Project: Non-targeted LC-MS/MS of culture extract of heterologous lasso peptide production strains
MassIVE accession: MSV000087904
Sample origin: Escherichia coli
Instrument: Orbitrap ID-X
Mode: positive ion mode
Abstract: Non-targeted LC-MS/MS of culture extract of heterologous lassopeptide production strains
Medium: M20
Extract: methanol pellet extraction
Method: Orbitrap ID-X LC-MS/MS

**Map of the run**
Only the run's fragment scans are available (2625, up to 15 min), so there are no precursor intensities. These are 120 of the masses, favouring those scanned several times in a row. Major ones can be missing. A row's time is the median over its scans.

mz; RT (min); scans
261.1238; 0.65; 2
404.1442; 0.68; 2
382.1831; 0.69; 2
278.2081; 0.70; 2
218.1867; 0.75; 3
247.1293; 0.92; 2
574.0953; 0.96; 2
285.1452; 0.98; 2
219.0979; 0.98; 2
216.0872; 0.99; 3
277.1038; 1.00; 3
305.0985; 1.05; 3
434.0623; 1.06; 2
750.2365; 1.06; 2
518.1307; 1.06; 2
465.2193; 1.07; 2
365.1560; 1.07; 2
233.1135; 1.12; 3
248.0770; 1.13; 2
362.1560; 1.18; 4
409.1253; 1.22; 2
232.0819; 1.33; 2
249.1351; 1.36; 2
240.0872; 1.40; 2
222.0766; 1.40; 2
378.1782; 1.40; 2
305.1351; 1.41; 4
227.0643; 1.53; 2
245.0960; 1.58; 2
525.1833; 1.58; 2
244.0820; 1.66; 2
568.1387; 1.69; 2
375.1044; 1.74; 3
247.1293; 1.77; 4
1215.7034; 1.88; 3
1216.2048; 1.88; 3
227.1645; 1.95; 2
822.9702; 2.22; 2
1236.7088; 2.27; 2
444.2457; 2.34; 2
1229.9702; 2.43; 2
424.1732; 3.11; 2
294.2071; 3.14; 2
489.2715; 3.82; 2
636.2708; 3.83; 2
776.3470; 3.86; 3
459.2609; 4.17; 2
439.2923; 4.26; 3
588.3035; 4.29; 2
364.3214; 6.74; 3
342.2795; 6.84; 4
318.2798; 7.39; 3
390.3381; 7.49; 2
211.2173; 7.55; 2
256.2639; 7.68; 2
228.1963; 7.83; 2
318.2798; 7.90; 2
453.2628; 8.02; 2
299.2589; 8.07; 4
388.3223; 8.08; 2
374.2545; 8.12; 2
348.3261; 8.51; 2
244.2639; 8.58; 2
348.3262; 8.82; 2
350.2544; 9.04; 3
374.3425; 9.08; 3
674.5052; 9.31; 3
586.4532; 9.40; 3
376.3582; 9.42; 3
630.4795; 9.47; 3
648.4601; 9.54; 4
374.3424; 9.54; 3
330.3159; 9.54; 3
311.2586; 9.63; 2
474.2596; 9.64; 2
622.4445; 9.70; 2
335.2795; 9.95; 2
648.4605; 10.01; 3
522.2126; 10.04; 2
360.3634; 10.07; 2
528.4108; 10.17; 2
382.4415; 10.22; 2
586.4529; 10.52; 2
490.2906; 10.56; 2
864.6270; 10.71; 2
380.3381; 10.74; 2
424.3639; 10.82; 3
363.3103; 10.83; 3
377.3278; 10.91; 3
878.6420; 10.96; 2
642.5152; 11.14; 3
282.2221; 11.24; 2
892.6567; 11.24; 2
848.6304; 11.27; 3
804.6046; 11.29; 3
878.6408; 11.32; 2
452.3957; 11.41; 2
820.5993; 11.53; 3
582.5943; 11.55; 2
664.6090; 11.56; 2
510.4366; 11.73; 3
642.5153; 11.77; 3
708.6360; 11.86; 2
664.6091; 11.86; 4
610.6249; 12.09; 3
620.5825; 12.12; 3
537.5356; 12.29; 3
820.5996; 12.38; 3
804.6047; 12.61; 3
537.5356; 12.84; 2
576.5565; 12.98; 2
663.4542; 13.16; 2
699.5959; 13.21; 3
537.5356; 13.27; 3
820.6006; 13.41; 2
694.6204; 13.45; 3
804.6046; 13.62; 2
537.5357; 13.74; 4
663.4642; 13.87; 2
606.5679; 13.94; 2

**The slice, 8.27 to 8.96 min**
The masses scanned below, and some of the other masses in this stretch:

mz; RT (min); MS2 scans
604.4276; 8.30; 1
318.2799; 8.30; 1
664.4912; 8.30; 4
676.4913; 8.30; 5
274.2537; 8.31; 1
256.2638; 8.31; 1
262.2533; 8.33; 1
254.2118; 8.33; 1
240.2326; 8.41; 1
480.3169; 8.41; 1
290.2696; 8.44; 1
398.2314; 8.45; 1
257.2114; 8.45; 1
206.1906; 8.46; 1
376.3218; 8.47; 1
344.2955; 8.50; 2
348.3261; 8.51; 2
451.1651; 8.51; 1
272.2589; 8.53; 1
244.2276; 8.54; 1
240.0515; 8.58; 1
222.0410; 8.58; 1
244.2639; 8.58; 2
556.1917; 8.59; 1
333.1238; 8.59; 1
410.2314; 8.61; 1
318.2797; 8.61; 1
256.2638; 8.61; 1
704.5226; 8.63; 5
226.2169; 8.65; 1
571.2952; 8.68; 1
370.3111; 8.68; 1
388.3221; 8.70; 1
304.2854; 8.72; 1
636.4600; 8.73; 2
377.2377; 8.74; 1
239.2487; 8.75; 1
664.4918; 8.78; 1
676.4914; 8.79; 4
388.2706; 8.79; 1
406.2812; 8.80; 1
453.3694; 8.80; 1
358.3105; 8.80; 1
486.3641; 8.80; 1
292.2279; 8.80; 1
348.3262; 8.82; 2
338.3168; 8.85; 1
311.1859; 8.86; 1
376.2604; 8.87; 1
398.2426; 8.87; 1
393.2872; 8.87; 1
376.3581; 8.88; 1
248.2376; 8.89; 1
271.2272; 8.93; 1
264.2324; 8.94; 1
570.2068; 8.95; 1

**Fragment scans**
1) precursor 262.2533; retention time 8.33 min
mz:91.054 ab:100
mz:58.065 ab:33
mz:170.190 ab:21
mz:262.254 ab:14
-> Composition C18H32N+; not identified further. Likely class: Benzene and substituted derivatives.
Peak assignments:
  262.254 C18H32N+ precursor
  170.190 C11H24N+
  91.054 C7H7+
  58.065 C3H8N+

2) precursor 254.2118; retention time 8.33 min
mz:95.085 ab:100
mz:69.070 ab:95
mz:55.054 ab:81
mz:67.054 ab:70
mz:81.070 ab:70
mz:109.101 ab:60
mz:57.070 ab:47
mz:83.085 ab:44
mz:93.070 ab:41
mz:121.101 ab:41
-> Composition C15H28NO2+; not identified further.
Peak assignments:
  121.101 C9H13+
  109.101 C8H13+
  95.085 C7H11+
  93.070 C7H9+
  83.085 C6H11+
  81.070 C6H9+
  69.070 C5H9+
  67.054 C5H7+
  57.070 C4H9+
  55.054 C4H7+

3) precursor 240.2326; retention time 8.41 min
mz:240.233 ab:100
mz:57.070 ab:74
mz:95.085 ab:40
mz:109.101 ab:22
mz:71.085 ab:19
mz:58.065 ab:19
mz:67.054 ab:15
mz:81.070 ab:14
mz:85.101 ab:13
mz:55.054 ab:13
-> Composition C15H30NO+; not identified further.
Peak assignments:
  240.233 C15H30NO+ precursor
  109.101 C8H13+
  95.085 C7H11+
  85.101 C6H13+
  81.070 C6H9+
  71.085 C5H11+
  67.054 C5H7+
  58.065 C3H8N+
  57.070 C4H9+
  55.054 C4H7+

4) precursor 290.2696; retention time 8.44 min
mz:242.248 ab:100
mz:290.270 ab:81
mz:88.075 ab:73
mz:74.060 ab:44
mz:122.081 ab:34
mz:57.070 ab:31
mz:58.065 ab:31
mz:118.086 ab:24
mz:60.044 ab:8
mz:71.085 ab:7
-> Composition C16H36NO3+; not identified further. Likely class: Organonitrogen compounds.
Peak assignments:
  290.270 C16H36NO3+ precursor
  242.248 C15H32NO+
  122.081 C4H12NO3+
  118.086 C5H12NO2+
  88.075 C4H10NO+
  74.060 C3H8NO+
  71.085 C5H11+
  60.044 C2H6NO+
  58.065 C3H8N+
  57.070 C4H9+

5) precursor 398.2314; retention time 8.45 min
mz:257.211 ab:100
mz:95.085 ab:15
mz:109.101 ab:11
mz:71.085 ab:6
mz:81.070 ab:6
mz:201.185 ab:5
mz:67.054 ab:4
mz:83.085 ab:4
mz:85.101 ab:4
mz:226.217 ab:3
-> LPE 12:0, C17H36NO7P, [M+H]+; lysophosphatidylethanolamine by its class-specific fragments.
Peak assignments:
  257.211 C15H29O3+
  201.185 C12H25O2+
  109.101 C8H13+
  95.085 C7H11+
  81.070 C6H9+
  71.085 C5H11+
  67.054 C5H7+

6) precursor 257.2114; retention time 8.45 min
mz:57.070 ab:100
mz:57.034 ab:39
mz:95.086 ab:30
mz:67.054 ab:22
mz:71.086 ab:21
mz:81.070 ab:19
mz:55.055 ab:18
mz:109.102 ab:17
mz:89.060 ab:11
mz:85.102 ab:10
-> Composition C15H29O3+; not identified further. Likely class: Glycerolipids. May be an in-source fragment.
Peak assignments:
  109.102 C8H13+
  95.086 C7H11+
  85.102 C6H13+
  81.070 C6H9+
  71.086 C5H11+
  67.054 C5H7+
  57.070 C4H9+
  57.034 C3H5O+
  55.055 C4H7+

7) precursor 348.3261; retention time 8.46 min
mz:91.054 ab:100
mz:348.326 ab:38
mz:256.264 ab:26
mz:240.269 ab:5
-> Composition C23H42NO+; not identified further. Likely class: Benzene and substituted derivatives.
Peak assignments:
  348.326 C23H42NO+ precursor
  256.264 C16H34NO+
  240.269 C16H34N+
  91.054 C7H7+

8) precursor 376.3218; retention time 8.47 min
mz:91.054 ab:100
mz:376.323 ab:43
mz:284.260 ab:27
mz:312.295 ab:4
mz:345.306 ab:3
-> Composition C24H42NO2+; not identified further.
Peak assignments:
  376.323 C24H42NO2+ precursor
  91.054 C7H7+

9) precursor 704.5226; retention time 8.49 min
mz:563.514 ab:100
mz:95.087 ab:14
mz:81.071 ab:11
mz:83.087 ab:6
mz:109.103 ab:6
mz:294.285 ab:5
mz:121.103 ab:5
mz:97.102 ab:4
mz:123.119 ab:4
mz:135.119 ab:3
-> Composition C38H75NO8P+; not identified further. Likely class: Glycerophospholipids.
Peak assignments:
  563.514 C33H72O4P+

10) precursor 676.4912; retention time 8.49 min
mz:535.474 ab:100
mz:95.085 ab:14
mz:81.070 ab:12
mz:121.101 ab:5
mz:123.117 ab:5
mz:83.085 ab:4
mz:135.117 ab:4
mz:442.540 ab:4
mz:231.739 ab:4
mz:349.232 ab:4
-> Level 3: PE 31:1 | C36H70NO8P | [M+H]+.
Peak assignments:
  135.117 C10H15+
  123.117 C9H15+
  121.101 C9H13+
  95.085 C7H11+
  83.085 C6H11+
  81.070 C6H9+

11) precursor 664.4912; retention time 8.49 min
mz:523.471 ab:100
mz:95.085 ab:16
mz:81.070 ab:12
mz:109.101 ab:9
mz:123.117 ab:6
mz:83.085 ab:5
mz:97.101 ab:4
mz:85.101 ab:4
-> Level 3: PE 30:0 | C35H70NO8P | [M+H]+.
Peak assignments:
  523.471 C33H63O4+
  123.117 C9H15+
  109.101 C8H13+
  97.101 C7H13+
  95.085 C7H11+
  85.101 C6H13+
  83.085 C6H11+
  81.070 C6H9+

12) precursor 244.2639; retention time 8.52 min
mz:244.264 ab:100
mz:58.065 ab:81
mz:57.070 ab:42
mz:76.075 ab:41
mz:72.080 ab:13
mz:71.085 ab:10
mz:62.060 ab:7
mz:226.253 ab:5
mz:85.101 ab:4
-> C15H34NO+; most likely C15H33NO as [M+H]+. No structure assigned.
Peak assignments:
  244.264 C15H34NO+ precursor
  226.253 C15H32N+
  85.101 C6H13+
  76.075 C3H10NO+
  72.080 C4H10N+
  71.085 C5H11+
  62.060 C2H8NO+
  58.065 C3H8N+
  57.070 C4H9+

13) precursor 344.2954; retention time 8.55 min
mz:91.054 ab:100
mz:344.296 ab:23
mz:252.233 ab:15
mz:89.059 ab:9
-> Composition C23H38NO+; not identified further.
Peak assignments:
  344.296 C23H38NO+ precursor
  91.054 C7H7+

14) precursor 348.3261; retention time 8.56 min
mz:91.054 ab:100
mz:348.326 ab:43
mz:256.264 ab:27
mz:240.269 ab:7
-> Composition C23H42NO+; not identified further. Likely class: Benzene and substituted derivatives.
Peak assignments:
  348.326 C23H42NO+ precursor
  256.264 C16H34NO+
  240.269 C16H34N+
  91.054 C7H7+

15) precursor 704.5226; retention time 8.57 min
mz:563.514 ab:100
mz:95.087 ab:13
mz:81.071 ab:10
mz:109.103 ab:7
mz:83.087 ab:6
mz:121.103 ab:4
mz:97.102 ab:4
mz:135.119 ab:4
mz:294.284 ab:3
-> Composition C38H75NO8P+; not identified further. Likely class: Glycerophospholipids.
Peak assignments:
  563.514 C33H72O4P+

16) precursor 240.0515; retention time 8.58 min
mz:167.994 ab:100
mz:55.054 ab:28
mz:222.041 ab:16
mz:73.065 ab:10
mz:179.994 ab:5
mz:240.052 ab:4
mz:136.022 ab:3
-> C11H14NOS2+; most likely C11H13NOS2 as [M+H]+. No structure assigned. Likely class: Benzothiazoles.
Chance of each structure for C11H13NOS2 [M+H]+:
  0.23 3-(1,3-benzothiazol-2-ylsulfanyl)butan-2-ol, CC(O)C(C)Sc1nc2ccccc2s1
  0.16 1-(1,3-benzothiazol-2-ylsulfanyl)butan-2-ol, CCC(O)CSc1nc2ccccc2s1
  0.05 4-(1,3-benzothiazol-2-ylsulfanyl)butan-2-ol, CC(O)CCSc1nc2ccccc2s1
  0.56 not listed
Peak assignments:
  240.052 C11H14NOS2+ precursor
  222.041 C11H12NS2+
  179.994 C8H6NS2+
  167.994 C7H6NS2+
  73.065 C4H9O+
  55.054 C4H7+

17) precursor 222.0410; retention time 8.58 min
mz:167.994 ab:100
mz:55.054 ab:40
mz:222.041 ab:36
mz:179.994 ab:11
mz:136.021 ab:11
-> Appears at about the same time as scan 16, and together they fit one molecule, C11H13NOS2, as [M+H]+ there and [M+H-H2O]+ here. So this ion is probably C11H12NS2+.
Peak assignments:
  222.041 C11H12NS2+ precursor
  179.994 C8H6NS2+
  167.994 C7H6NS2+
  136.021 C7H6NS+
  55.054 C4H7+

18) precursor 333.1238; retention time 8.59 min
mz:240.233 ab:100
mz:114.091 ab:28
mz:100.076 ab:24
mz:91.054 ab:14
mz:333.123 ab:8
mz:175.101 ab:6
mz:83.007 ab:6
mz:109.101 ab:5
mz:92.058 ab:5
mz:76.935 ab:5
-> By mass alone: 114.091 C6H12NO+, 109.101 C8H13+, 100.076 C5H10NO+, 91.054 C7H7+.

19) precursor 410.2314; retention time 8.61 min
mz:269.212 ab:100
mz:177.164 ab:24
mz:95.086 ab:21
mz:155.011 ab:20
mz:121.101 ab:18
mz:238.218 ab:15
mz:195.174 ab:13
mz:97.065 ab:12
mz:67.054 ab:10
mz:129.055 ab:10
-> Lipid: LPE 13:1 (C18H36NO7P, [M+H]+).
Peak assignments:
  195.174 C13H23O+
  177.164 C13H21+
  155.011 C3H8O5P+
  129.055 C6H9O3+
  121.101 C9H13+
  97.065 C6H9O+
  95.086 C7H11+
  67.054 C5H7+

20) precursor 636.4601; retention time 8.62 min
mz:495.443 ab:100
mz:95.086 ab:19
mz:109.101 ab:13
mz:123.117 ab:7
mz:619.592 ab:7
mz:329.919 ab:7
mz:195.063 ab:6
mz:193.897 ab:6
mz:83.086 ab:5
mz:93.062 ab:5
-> Fragments are those of a phosphatidylethanolamine. Mass fits PE 28:0, C33H66NO8P, as [M+H]+.
Peak assignments:
  123.117 C9H15+
  109.101 C8H13+
  95.086 C7H11+
  83.086 C6H11+

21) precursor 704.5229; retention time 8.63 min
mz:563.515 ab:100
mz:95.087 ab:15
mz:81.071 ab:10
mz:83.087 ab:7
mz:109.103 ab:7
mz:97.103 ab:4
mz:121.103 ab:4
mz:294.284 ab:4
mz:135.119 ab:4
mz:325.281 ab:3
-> Composition C38H75NO8P+; not identified further. Likely class: Glycerophospholipids.
Peak assignments:
  563.515 C33H72O4P+

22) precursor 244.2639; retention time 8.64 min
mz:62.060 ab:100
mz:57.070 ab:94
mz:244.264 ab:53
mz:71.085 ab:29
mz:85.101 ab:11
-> C15H34NO+; most likely C15H33NO as [M+H]+. No structure assigned.
Chance of each structure for C15H33NO [M+H]+:
  0.16 2-(tridecan-2-ylamino)ethanol, CCCCCCCCCCCC(C)NCCO
  0.84 not listed
Peak assignments:
  244.264 C15H34NO+ precursor
  85.101 C6H13+
  71.085 C5H11+
  62.060 C2H8NO+
  57.070 C4H9+

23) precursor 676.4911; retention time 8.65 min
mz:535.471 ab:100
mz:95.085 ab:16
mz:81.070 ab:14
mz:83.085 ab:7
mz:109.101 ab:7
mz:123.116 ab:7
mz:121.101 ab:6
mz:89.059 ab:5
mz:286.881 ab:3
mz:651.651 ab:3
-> PE 31:1, C36H70NO8P, [M+H]+; phosphatidylethanolamine by its class-specific fragments.
Peak assignments:
  535.471 C34H63O4+
  123.116 C9H15+
  121.101 C9H13+
  109.101 C8H13+
  95.085 C7H11+
  83.085 C6H11+
  81.070 C6H9+

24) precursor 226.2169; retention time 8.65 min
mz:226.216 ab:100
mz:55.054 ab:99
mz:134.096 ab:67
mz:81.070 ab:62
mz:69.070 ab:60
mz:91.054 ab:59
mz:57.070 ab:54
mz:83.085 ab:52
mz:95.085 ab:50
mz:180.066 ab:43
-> Composition C14H28NO+; not identified further.
Peak assignments:
  226.216 C14H28NO+ precursor
  95.085 C7H11+
  91.054 C7H7+
  83.085 C6H11+
  81.070 C6H9+
  69.070 C5H9+
  57.070 C4H9+
  55.054 C4H7+

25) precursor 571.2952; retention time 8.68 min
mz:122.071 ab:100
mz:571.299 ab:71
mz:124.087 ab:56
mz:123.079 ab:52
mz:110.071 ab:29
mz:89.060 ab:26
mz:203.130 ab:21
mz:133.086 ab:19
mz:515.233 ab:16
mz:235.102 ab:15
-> By mass alone: 133.086 C6H13O3+, 124.087 C6H10N3+, 122.071 C6H8N3+, 110.071 C5H8N3+, 89.060 C4H9O2+. Possible markers: 133.086 (polyethylene glycol unit), 110.071 (histidine immonium), 89.060 (polyethylene glycol unit).

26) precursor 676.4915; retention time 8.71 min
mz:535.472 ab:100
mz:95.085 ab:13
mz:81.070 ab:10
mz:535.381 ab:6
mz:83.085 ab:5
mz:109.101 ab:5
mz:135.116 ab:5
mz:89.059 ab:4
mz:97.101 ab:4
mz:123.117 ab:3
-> phosphatidylethanolamine; PE 31:1; C36H70NO8P; [M+H]+.
Peak assignments:
  535.472 C34H63O4+
  135.116 C10H15+
  109.101 C8H13+
  95.085 C7H11+
  83.085 C6H11+
  81.070 C6H9+

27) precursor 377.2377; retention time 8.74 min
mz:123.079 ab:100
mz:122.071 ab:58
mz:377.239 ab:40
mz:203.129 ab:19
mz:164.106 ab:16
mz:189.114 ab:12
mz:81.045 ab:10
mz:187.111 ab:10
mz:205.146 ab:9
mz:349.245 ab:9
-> By mass alone: 122.071 C6H8N3+, 81.045 C4H5N2+.

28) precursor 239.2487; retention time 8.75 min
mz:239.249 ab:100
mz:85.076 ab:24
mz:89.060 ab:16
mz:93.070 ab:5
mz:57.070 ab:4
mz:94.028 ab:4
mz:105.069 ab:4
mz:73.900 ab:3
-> Tentative composition C15H31N2+.
Peak assignments:
  239.249 C15H31N2+ precursor
  105.069 C8H9+
  93.070 C7H9+
  85.076 C4H9N2+
  57.070 C4H9+

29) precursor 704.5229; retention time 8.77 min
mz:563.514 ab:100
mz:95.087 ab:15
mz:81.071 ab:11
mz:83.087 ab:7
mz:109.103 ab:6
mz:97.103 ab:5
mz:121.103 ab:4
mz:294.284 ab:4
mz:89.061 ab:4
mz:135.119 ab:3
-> Composition C38H75NO8P+; not identified further. Likely class: Glycerophospholipids.
Peak assignments:
  563.514 C33H72O4P+

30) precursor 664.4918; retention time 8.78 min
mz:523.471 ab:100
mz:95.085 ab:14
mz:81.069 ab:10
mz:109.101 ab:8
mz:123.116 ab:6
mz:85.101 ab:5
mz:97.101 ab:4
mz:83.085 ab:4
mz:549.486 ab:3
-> phosphatidylethanolamine; PE 30:0; C35H70NO8P; [M+H]+.
Peak assignments:
  523.471 C33H63O4+
  123.116 C9H15+
  109.101 C8H13+
  97.101 C7H13+
  95.085 C7H11+
  85.101 C6H13+
  81.069 C6H9+

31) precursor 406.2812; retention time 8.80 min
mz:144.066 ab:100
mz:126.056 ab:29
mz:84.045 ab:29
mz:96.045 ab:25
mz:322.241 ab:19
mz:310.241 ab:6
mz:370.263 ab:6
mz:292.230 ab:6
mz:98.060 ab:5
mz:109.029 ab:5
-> By mass alone: 98.060 C5H8NO+, 96.045 C5H6NO+, 84.045 C4H6NO+. Possible markers: 84.045 (glutamate or glutamine fragment).

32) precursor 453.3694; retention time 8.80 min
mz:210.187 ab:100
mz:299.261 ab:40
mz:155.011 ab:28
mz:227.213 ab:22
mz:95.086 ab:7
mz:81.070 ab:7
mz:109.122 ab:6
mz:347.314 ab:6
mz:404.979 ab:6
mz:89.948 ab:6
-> By mass alone: 95.086 C7H11+, 81.070 C6H9+.

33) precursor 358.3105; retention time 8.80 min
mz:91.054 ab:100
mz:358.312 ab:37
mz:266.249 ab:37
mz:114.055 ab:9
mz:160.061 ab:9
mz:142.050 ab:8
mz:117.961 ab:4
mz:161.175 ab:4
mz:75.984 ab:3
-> Tentative composition C24H40NO+.
Peak assignments:
  358.312 C24H40NO+ precursor
  91.054 C7H7+

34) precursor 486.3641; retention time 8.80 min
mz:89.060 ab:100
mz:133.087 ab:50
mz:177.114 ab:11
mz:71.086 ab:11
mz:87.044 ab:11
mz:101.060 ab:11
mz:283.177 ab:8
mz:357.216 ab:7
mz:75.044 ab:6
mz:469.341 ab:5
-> C23H52NO9+; most likely C23H48O9 as [M+NH4]+. No structure assigned. Likely class: Glycerolipids.
Chance of each structure for C23H48O9 [M+NH4]+:
  0.16 CCCCC(CC)COCC(O)COCCOCCOCCOCCOCCOCCO (in silico)
  0.04 CCCCCCCCOCC(O)COCCOCCOCCOCCOCCOCCO (in silico)
  0.80 not listed
Peak assignments:
  177.114 C11H15NO+•
  133.087 C6H13O3+
  101.060 C5H9O2+
  89.060 C4H9O2+
  87.044 C4H7O2+
  75.044 C3H7O2+
  71.086 C5H11+

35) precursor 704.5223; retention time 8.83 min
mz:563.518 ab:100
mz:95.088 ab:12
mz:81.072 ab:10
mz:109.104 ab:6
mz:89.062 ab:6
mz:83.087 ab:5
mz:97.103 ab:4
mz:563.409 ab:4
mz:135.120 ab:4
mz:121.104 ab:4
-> C38H75NO8P+; most likely C38H74NO8P as [M+H]+. No structure assigned. Likely class: Glycerophospholipids.
Chance of each structure for C38H74NO8P [M+H]+:
  0.11 CCCCCCCCCCCCCCCC(=O)OCC(COP(=O)(O)OCCN)OC(=O)CCCCCCCC1CC1CCCCCC
  0.05 CCCCCCCCCCCCCCCC(=O)OC(COC(=O)CCCCCCCC1CC1CCCCCC)COP(=O)(O)OCCN
  0.84 not listed
Peak assignments:
  563.409 C30H60O7P+

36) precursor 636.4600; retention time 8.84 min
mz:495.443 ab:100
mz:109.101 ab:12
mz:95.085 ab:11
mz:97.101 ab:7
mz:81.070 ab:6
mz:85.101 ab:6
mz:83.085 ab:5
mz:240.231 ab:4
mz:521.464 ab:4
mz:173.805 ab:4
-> Composition C33H67NO8P+; not identified further. This scan alone may not settle the call.

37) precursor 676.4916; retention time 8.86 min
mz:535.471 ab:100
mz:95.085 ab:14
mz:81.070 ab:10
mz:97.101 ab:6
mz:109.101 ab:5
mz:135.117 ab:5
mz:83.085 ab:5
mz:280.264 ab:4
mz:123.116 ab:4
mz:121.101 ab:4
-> Fragments are those of a phosphatidylethanolamine. Mass fits PE 31:1, C36H70NO8P, as [M+H]+.
Peak assignments:
  535.471 C34H63O4+
  280.264 C18H34NO+
  135.117 C10H15+
  123.116 C9H15+
  121.101 C9H13+
  109.101 C8H13+
  97.101 C7H13+
  95.085 C7H11+
  83.085 C6H11+
  81.070 C6H9+

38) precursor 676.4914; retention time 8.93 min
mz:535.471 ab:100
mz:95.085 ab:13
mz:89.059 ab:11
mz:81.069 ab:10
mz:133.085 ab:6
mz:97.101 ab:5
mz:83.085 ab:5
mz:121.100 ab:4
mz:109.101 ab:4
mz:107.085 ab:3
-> PE 31:1, C36H70NO8P, [M+H]+; phosphatidylethanolamine by its class-specific fragments.
Peak assignments:
  535.471 C34H63O4+
  121.100 C9H13+
  109.101 C8H13+
  97.101 C7H13+
  95.085 C7H11+
  83.085 C6H11+
  81.069 C6H9+

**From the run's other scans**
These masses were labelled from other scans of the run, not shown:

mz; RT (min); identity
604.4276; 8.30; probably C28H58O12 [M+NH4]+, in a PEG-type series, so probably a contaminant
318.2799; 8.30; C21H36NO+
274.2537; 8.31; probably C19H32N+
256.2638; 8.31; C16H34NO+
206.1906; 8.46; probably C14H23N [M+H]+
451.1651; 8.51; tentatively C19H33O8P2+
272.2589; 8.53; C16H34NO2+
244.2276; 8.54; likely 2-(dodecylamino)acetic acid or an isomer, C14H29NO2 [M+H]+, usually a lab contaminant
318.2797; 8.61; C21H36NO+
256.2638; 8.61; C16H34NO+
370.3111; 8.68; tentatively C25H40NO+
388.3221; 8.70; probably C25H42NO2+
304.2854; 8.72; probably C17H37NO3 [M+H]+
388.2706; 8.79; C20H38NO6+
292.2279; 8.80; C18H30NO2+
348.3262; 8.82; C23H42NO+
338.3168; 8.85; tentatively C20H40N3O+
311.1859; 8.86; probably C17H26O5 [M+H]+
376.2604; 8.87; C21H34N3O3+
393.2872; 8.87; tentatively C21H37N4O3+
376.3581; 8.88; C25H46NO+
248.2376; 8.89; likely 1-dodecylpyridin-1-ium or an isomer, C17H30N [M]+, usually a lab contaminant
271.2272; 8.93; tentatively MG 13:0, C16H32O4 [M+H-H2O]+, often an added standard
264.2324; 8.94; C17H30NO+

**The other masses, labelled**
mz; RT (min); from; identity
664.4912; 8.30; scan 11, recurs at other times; PE 30:0, C35H70NO8P [M+H]+ (perhaps background, or a peak's tail)
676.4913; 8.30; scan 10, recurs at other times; PE 31:1, C36H70NO8P [M+H]+ (perhaps background, or a peak's tail)
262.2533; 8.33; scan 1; C18H32N+
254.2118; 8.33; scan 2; C15H28NO2+
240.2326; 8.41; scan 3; C15H30NO+
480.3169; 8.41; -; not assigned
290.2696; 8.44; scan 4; C16H36NO3+
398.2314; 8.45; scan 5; LPE 12:0, C17H36NO7P [M+H]+
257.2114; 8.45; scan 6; C15H29O3+
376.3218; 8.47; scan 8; C24H42NO2+
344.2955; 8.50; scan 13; C23H38NO+
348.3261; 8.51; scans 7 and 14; C23H42NO+
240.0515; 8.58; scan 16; probably C11H13NOS2 [M+H]+
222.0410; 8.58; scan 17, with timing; probably [M+H-H2O]+ of the molecule that gives 240.0515 (C11H13NOS2)
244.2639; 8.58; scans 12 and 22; probably C15H33NO [M+H]+
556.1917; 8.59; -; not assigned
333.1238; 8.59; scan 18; not assigned
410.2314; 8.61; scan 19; LPE 13:1, C18H36NO7P [M+H]+
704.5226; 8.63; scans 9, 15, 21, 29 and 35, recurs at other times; probably C38H74NO8P [M+H]+ (perhaps background, or a peak's tail)
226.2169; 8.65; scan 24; C14H28NO+
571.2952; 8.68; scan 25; not assigned
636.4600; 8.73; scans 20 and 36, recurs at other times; PE 28:0, C33H66NO8P [M+H]+ (perhaps background, or a peak's tail)
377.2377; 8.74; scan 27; not assigned
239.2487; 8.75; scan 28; tentatively C15H31N2+
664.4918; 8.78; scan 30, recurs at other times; PE 30:0, C35H70NO8P [M+H]+ (perhaps background, or a peak's tail)
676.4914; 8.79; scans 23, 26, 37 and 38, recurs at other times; PE 31:1, C36H70NO8P [M+H]+ (perhaps background, or a peak's tail)
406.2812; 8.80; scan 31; not assigned
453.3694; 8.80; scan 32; not assigned
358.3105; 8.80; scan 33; tentatively C24H40NO+
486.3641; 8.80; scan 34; probably C23H48O9 [M+NH4]+
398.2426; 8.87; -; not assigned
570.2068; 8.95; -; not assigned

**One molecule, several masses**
- At 8.58 min, 2 masses probably come from one molecule, C11H13NOS2: 240.0515 [M+H]+ and 222.0410 [M+H-H2O]+.